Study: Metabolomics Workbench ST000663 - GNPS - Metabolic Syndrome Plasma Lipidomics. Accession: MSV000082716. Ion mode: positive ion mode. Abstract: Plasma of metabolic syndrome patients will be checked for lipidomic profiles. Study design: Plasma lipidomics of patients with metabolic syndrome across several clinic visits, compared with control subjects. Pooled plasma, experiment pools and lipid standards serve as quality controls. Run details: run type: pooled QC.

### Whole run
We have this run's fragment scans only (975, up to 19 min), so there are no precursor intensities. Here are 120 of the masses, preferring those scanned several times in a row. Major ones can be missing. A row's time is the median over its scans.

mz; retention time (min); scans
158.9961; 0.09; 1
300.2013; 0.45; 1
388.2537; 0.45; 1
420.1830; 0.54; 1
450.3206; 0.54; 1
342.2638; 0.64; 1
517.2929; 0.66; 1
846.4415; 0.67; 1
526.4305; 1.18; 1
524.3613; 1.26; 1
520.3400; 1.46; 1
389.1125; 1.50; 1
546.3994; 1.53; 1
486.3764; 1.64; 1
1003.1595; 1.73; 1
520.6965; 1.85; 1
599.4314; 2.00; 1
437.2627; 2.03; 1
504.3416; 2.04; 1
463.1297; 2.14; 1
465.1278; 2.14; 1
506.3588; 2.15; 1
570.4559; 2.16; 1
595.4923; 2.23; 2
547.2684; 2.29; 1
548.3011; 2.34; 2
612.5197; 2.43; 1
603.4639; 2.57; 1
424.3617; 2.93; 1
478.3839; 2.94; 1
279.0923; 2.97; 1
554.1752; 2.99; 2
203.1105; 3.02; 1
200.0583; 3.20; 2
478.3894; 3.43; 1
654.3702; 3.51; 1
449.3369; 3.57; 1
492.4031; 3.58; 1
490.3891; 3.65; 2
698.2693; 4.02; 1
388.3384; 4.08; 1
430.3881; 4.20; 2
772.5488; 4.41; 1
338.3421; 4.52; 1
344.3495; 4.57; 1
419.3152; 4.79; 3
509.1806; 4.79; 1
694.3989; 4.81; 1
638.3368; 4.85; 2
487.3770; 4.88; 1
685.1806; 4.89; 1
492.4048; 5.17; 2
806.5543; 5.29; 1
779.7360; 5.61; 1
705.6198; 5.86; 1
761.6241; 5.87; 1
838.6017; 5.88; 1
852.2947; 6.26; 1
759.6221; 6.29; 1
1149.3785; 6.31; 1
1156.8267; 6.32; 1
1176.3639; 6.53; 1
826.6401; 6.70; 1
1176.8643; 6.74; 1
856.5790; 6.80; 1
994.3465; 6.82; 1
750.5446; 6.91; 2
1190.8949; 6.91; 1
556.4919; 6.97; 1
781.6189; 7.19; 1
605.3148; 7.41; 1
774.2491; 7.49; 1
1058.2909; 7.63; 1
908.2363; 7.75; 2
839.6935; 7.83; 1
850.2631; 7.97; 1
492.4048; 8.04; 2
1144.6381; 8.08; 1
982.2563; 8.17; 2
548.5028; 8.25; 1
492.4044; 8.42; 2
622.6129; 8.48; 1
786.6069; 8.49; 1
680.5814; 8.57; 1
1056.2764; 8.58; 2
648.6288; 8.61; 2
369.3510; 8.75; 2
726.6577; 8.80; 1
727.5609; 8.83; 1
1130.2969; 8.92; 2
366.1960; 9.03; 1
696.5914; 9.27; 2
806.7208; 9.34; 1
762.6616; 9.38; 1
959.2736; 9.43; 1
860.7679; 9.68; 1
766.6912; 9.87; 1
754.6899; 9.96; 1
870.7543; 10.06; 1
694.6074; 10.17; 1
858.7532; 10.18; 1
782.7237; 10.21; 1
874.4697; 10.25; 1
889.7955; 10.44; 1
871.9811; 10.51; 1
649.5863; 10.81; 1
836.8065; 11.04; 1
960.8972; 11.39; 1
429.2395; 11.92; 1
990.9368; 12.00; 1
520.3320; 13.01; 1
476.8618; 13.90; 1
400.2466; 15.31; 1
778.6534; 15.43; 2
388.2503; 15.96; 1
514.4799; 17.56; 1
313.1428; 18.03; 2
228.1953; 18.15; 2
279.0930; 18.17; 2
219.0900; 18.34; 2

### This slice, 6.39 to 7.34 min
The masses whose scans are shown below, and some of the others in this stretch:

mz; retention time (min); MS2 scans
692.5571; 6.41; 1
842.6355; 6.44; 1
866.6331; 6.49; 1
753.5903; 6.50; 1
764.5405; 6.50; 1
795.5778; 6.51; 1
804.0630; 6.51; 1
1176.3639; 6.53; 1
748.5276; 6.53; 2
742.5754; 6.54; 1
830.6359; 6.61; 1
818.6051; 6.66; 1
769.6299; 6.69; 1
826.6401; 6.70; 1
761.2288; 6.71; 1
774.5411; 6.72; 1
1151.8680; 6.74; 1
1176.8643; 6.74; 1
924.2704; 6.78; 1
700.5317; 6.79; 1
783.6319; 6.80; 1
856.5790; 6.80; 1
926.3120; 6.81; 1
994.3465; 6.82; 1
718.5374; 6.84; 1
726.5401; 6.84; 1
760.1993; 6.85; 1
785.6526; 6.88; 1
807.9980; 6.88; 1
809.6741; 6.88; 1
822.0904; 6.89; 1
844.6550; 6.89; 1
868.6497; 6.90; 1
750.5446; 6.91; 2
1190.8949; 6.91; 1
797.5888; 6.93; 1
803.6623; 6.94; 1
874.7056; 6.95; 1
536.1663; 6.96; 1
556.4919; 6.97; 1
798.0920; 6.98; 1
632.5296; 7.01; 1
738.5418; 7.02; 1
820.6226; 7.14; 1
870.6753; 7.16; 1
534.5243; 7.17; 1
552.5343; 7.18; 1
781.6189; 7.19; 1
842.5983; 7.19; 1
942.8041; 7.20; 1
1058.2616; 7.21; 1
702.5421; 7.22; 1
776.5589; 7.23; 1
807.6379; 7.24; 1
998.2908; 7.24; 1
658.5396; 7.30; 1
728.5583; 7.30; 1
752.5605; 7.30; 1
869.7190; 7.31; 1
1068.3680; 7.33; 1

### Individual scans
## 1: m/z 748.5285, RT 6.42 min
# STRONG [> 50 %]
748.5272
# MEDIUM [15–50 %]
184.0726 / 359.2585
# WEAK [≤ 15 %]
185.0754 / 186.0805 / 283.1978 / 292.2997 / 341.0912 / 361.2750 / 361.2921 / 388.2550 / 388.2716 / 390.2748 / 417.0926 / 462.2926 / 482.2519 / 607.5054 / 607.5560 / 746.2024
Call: The ion is C43H75NO7P+. Class: Glycerophospholipids.
Annotated peaks: 748.5272 precursor; 390.2748 C20H41NO4P+; 361.2750 C23H37O3+; 359.2585 C23H35O3+; 292.2997 C20H38N+; 184.0726 C5H15NO4P+

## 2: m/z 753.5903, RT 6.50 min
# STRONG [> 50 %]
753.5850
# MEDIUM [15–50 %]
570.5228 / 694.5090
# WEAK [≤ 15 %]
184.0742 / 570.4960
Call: Best ion formula, uncertain: C41H83N2NaO6P+.

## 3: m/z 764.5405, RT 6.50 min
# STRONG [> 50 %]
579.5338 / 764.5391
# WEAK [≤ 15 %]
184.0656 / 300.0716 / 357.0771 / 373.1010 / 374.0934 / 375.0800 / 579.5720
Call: PS 34:0, C40H78NO10P, [M+H]+; phosphatidylserine by its class-specific fragments.
Annotated peaks: 764.5391 precursor; 579.5720 C38H75O3+ (C2H4NO7P lost); 579.5338 C37H71O4+ (C3H8NO6P lost)

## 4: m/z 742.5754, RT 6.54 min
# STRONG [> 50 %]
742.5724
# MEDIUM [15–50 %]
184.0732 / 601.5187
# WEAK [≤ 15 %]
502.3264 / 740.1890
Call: C42H81NO7P+; most likely C42H80NO7P as [M+H]+. No structure assigned. Class: Glycerophospholipids.
Annotated peaks: 742.5724 precursor; 601.5187 C39H69O4+; 184.0732 C5H15NO4P+

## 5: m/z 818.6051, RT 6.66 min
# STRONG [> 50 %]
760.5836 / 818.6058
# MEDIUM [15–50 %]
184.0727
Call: Best ion formula, uncertain: C48H85NO7P+. This scan alone may not settle the call.

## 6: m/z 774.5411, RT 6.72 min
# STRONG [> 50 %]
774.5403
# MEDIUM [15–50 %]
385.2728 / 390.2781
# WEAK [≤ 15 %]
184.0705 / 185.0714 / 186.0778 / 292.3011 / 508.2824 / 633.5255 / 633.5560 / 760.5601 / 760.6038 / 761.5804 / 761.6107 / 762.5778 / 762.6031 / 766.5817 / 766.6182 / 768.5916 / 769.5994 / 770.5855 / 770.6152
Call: The ion is C45H77NO7P+. Class: Glycerophospholipids. This scan alone may not settle the call.
Annotated peaks: 774.5403 precursor; 633.5255 C43H69O3+ (C2H8NO4P lost); 508.2824 C27H43NO6P+; 292.3011 C20H38N+

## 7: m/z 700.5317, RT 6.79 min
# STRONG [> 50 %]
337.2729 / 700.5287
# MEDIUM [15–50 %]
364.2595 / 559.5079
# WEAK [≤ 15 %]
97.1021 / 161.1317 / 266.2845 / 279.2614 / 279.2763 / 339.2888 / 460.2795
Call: Tentatively the lipid PE O-34:3 (C39H74NO7P, [M+H]+).
Annotated peaks: 700.5287 precursor; 559.5079 C37H67O3+ (C2H8NO4P lost); 364.2595 C18H39NO4P+; 337.2729 C21H37O3+

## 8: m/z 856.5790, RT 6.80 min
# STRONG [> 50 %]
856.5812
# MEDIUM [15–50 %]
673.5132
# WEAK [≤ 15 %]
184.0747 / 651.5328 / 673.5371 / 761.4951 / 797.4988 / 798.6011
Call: C48H84NNaO8P+; most likely C48H84NO8P as [M+Na]+. No structure assigned. Class: Glycerophospholipids.

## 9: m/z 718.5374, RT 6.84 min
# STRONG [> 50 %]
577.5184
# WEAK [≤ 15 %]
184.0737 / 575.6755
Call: The ion is C39H77NO8P+. Class: Glycerophospholipids.
Annotated peaks: 577.5184 C37H69O4+ (C2H8NO4P lost); 184.0737 C5H15NO4P+

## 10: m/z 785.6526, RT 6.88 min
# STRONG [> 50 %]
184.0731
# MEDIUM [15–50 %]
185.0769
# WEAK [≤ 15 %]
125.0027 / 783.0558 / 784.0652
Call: Level 3: SM 40:2;O2 | C45H89N2O6P | [M+H]+.
Annotated peaks: 184.0731 C5H15NO4P+

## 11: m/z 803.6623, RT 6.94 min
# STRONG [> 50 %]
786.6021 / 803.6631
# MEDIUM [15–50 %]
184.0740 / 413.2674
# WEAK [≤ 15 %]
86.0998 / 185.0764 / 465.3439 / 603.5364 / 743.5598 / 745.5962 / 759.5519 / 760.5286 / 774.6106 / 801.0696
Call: Best ion formula, uncertain: C45H92N2O7P+.

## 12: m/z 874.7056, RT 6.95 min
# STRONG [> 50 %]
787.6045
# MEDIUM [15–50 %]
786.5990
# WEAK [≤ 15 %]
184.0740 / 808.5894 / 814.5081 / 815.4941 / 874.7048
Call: Best ion formula, uncertain: C49H98N2O8P+.

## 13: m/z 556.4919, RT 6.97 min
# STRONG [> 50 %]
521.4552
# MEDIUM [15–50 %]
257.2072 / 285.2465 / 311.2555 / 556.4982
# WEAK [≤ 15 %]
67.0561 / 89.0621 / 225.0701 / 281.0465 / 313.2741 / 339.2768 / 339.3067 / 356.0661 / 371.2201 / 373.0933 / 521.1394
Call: C33H66NO5+; most likely C33H62O5 as [M+NH4]+. No structure assigned. Class: Glycerolipids.
Annotated peaks: 556.4982 precursor; 521.4552 C33H61O4+ (H2O + NH3 lost); 313.2741 C19H37O3+; 285.2465 C20H31N+•

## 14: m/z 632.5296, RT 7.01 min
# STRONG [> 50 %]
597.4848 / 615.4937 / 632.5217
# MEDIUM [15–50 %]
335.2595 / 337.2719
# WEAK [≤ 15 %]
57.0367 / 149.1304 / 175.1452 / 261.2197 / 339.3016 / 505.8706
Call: The ion is C39H70NO5+. Class: Glycerolipids.
Annotated peaks: 632.5217 precursor; 597.4848 C39H65O4+ (H2O + NH3 lost); 337.2719 C21H37O3+; 335.2595 C21H35O3+

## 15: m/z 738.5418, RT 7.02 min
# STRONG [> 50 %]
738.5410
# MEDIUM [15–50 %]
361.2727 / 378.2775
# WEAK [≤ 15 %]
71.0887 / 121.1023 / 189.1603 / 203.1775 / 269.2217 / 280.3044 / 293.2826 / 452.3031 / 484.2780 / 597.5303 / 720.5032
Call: C42H77NO7P+; most likely C42H76NO7P as [M+H]+. No structure assigned. Class: Glycerophospholipids.
Annotated peaks: 738.5410 precursor; 361.2727 C23H37O3+

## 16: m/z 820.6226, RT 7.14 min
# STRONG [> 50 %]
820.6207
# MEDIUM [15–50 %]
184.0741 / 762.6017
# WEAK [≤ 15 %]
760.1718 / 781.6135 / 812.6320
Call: Lipid: PC O-40:6 (C48H86NO7P, [M+H]+). Sum composition; the individual chains are not resolved.
Annotated peaks: 820.6207 precursor; 184.0741 C5H15NO4P+

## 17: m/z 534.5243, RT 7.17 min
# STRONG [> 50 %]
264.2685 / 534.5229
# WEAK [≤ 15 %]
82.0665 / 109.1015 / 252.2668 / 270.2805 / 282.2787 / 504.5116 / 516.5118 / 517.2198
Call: The ion is C35H68NO2+. Class: Sphingolipids.
Annotated peaks: 534.5229 precursor; 516.5118 C35H66NO+ (H2O lost); 282.2787 C18H36NO+; 270.2805 C17H36NO+; 264.2685 C18H34N+

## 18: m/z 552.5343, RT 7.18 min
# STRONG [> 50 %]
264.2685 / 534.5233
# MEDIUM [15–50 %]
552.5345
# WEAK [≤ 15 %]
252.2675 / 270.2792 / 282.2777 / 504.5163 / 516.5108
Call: Lipid: Cer 18:1;O2/17:0 (C35H69NO3, [M+H]+).
Annotated peaks: 552.5345 precursor; 534.5233 C35H68NO2+ (H2O lost); 282.2777 C18H36NO+; 264.2685 C18H34N+; 252.2675 C17H34N+

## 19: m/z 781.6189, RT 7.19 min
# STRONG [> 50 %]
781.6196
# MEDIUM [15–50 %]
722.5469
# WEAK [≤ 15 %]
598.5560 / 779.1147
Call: C43H87N2NaO6P+; most likely C43H87N2O6P as [M+Na]+. No structure assigned. Class: Sphingolipids.
Annotated peaks: 781.6196 precursor; 722.5469 C40H78NNaO6P+ (C3H9N lost)

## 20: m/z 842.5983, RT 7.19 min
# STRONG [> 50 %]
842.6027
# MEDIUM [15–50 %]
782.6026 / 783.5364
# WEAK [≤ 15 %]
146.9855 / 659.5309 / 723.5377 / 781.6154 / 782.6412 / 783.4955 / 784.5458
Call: Appears at about the same time as scan 16, and together they fit one molecule, C48H86NO7P, as [M+H]+ there and [M+Na]+ here. That would make the ion C48H86NNaO7P+.

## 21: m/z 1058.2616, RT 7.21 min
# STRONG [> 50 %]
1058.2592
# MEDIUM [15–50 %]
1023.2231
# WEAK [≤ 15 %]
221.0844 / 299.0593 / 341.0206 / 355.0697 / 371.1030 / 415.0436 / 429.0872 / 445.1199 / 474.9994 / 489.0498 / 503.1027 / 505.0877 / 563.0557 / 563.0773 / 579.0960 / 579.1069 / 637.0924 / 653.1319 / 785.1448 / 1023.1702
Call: Likely siloxane background ion. This scan alone may not settle the call.

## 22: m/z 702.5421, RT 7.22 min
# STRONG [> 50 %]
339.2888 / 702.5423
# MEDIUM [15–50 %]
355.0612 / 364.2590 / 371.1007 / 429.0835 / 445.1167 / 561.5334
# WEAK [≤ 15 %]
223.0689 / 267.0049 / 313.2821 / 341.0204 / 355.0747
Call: The ion is C39H77NO7P+.

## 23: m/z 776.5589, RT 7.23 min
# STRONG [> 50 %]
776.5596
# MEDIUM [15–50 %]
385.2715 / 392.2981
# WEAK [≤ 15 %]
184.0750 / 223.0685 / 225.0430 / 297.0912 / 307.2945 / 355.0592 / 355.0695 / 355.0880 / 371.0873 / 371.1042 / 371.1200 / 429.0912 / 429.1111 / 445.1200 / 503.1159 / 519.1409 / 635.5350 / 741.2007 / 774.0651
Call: The ion is C45H79NO7P+. Class: Glycerophospholipids.
Annotated peaks: 776.5596 precursor; 385.2715 C18H42O6P+; 371.1042 C20H20O5P+; 297.0912 C21H13O2+; 184.0750 C12H10NO+

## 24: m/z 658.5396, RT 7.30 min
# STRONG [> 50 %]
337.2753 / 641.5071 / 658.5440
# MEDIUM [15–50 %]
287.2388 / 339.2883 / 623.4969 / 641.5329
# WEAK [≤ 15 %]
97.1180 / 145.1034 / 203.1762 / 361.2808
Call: C41H72NO5+; most likely C41H68O5 as [M+NH4]+. No structure assigned.

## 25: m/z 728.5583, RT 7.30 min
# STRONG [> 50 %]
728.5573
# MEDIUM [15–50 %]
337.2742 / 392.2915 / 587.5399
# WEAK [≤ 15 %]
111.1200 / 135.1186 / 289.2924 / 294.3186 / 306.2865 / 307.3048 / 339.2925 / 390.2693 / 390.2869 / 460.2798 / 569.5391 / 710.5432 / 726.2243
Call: Tentatively the lipid PE O-36:3 (C41H78NO7P, [M+H]+).
Annotated peaks: 728.5573 precursor; 587.5399 C39H71O3+ (C2H8NO4P lost); 460.2798 C23H43NO6P+; 392.2915 C20H43NO4P+; 339.2925 C24H37N+•; 337.2742 C21H37O3+

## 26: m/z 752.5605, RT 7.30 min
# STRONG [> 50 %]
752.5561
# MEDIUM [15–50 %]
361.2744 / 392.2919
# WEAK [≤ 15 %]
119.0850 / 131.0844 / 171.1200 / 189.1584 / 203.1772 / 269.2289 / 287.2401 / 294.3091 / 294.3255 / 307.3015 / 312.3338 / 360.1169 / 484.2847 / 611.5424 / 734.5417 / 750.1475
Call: Lipid PE O-38:5 (C43H78NO7P, [M+H]+); chains and positions are not fixed.
Annotated peaks: 752.5561 precursor; 611.5424 C41H71O3+ (C2H8NO4P lost); 484.2847 C25H43NO6P+; 392.2919 C20H43NO4P+; 361.2744 C23H37O3+; 307.3015 C21H39O+

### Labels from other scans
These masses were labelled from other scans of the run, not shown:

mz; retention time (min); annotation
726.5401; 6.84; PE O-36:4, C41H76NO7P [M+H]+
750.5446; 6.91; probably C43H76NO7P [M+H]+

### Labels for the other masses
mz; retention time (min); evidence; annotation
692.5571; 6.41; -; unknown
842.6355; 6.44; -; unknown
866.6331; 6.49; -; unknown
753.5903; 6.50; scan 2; tentatively C41H83N2NaO6P+
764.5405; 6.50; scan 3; PS 34:0, C40H78NO10P [M+H]+
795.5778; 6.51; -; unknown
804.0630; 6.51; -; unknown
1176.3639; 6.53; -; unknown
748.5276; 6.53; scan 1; C43H75NO7P+
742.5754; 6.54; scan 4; probably C42H80NO7P [M+H]+
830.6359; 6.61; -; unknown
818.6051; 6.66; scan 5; tentatively C48H85NO7P+
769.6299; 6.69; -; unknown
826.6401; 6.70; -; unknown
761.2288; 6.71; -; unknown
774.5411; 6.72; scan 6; probably C45H77NO7P+
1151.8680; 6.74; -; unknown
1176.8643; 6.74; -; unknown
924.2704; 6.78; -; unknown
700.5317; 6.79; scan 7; tentatively PE O-34:3, C39H74NO7P [M+H]+
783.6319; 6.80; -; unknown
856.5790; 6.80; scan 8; probably C48H84NO8P [M+Na]+
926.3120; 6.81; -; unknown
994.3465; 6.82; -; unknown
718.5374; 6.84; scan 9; C39H77NO8P+
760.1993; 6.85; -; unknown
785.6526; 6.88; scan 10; SM 40:2;O2, C45H89N2O6P [M+H]+
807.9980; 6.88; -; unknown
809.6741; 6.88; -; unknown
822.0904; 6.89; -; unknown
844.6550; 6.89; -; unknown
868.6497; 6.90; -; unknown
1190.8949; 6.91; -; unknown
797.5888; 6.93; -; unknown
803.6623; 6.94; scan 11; tentatively C45H92N2O7P+
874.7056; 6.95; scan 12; perhaps an isotope peak of C49H98N2O8P+
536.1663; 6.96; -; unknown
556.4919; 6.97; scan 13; probably C33H62O5 [M+NH4]+
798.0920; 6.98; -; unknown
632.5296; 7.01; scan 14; C39H70NO5+
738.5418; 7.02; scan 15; probably C42H76NO7P [M+H]+
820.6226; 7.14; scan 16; PC O-40:6, C48H86NO7P [M+H]+
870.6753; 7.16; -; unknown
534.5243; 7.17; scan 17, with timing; probably [M+H-H2O]+ of the molecule that gives 552.5343 (Cer 18:1;O2/17:0)
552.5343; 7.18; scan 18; Cer 18:1;O2/17:0, C35H69NO3 [M+H]+
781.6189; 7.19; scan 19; probably C43H87N2O6P [M+Na]+
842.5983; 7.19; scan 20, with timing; probably [M+Na]+ of the molecule that gives 820.6226 (PC O-40:6)
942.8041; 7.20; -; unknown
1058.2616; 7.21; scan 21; probably a siloxane background ion
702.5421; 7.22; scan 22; probably C39H77NO7P+
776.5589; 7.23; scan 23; C45H79NO7P+
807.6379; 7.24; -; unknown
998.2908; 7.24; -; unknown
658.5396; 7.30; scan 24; probably C41H68O5 [M+NH4]+
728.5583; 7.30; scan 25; tentatively PE O-36:3, C41H78NO7P [M+H]+
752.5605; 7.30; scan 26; PE O-38:5, C43H78NO7P [M+H]+
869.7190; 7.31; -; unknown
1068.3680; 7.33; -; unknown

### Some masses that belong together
- At 7.14 min, 2 masses probably come from one molecule, PC O-40:6 (C48H86NO7P): 820.6226 [M+H]+ and 842.5983 [M+Na]+.
- At 7.18 min, 2 masses probably come from one molecule, Cer 18:1;O2/17:0 (C35H69NO3): 552.5343 [M+H]+ and 534.5243 [M+H-H2O]+.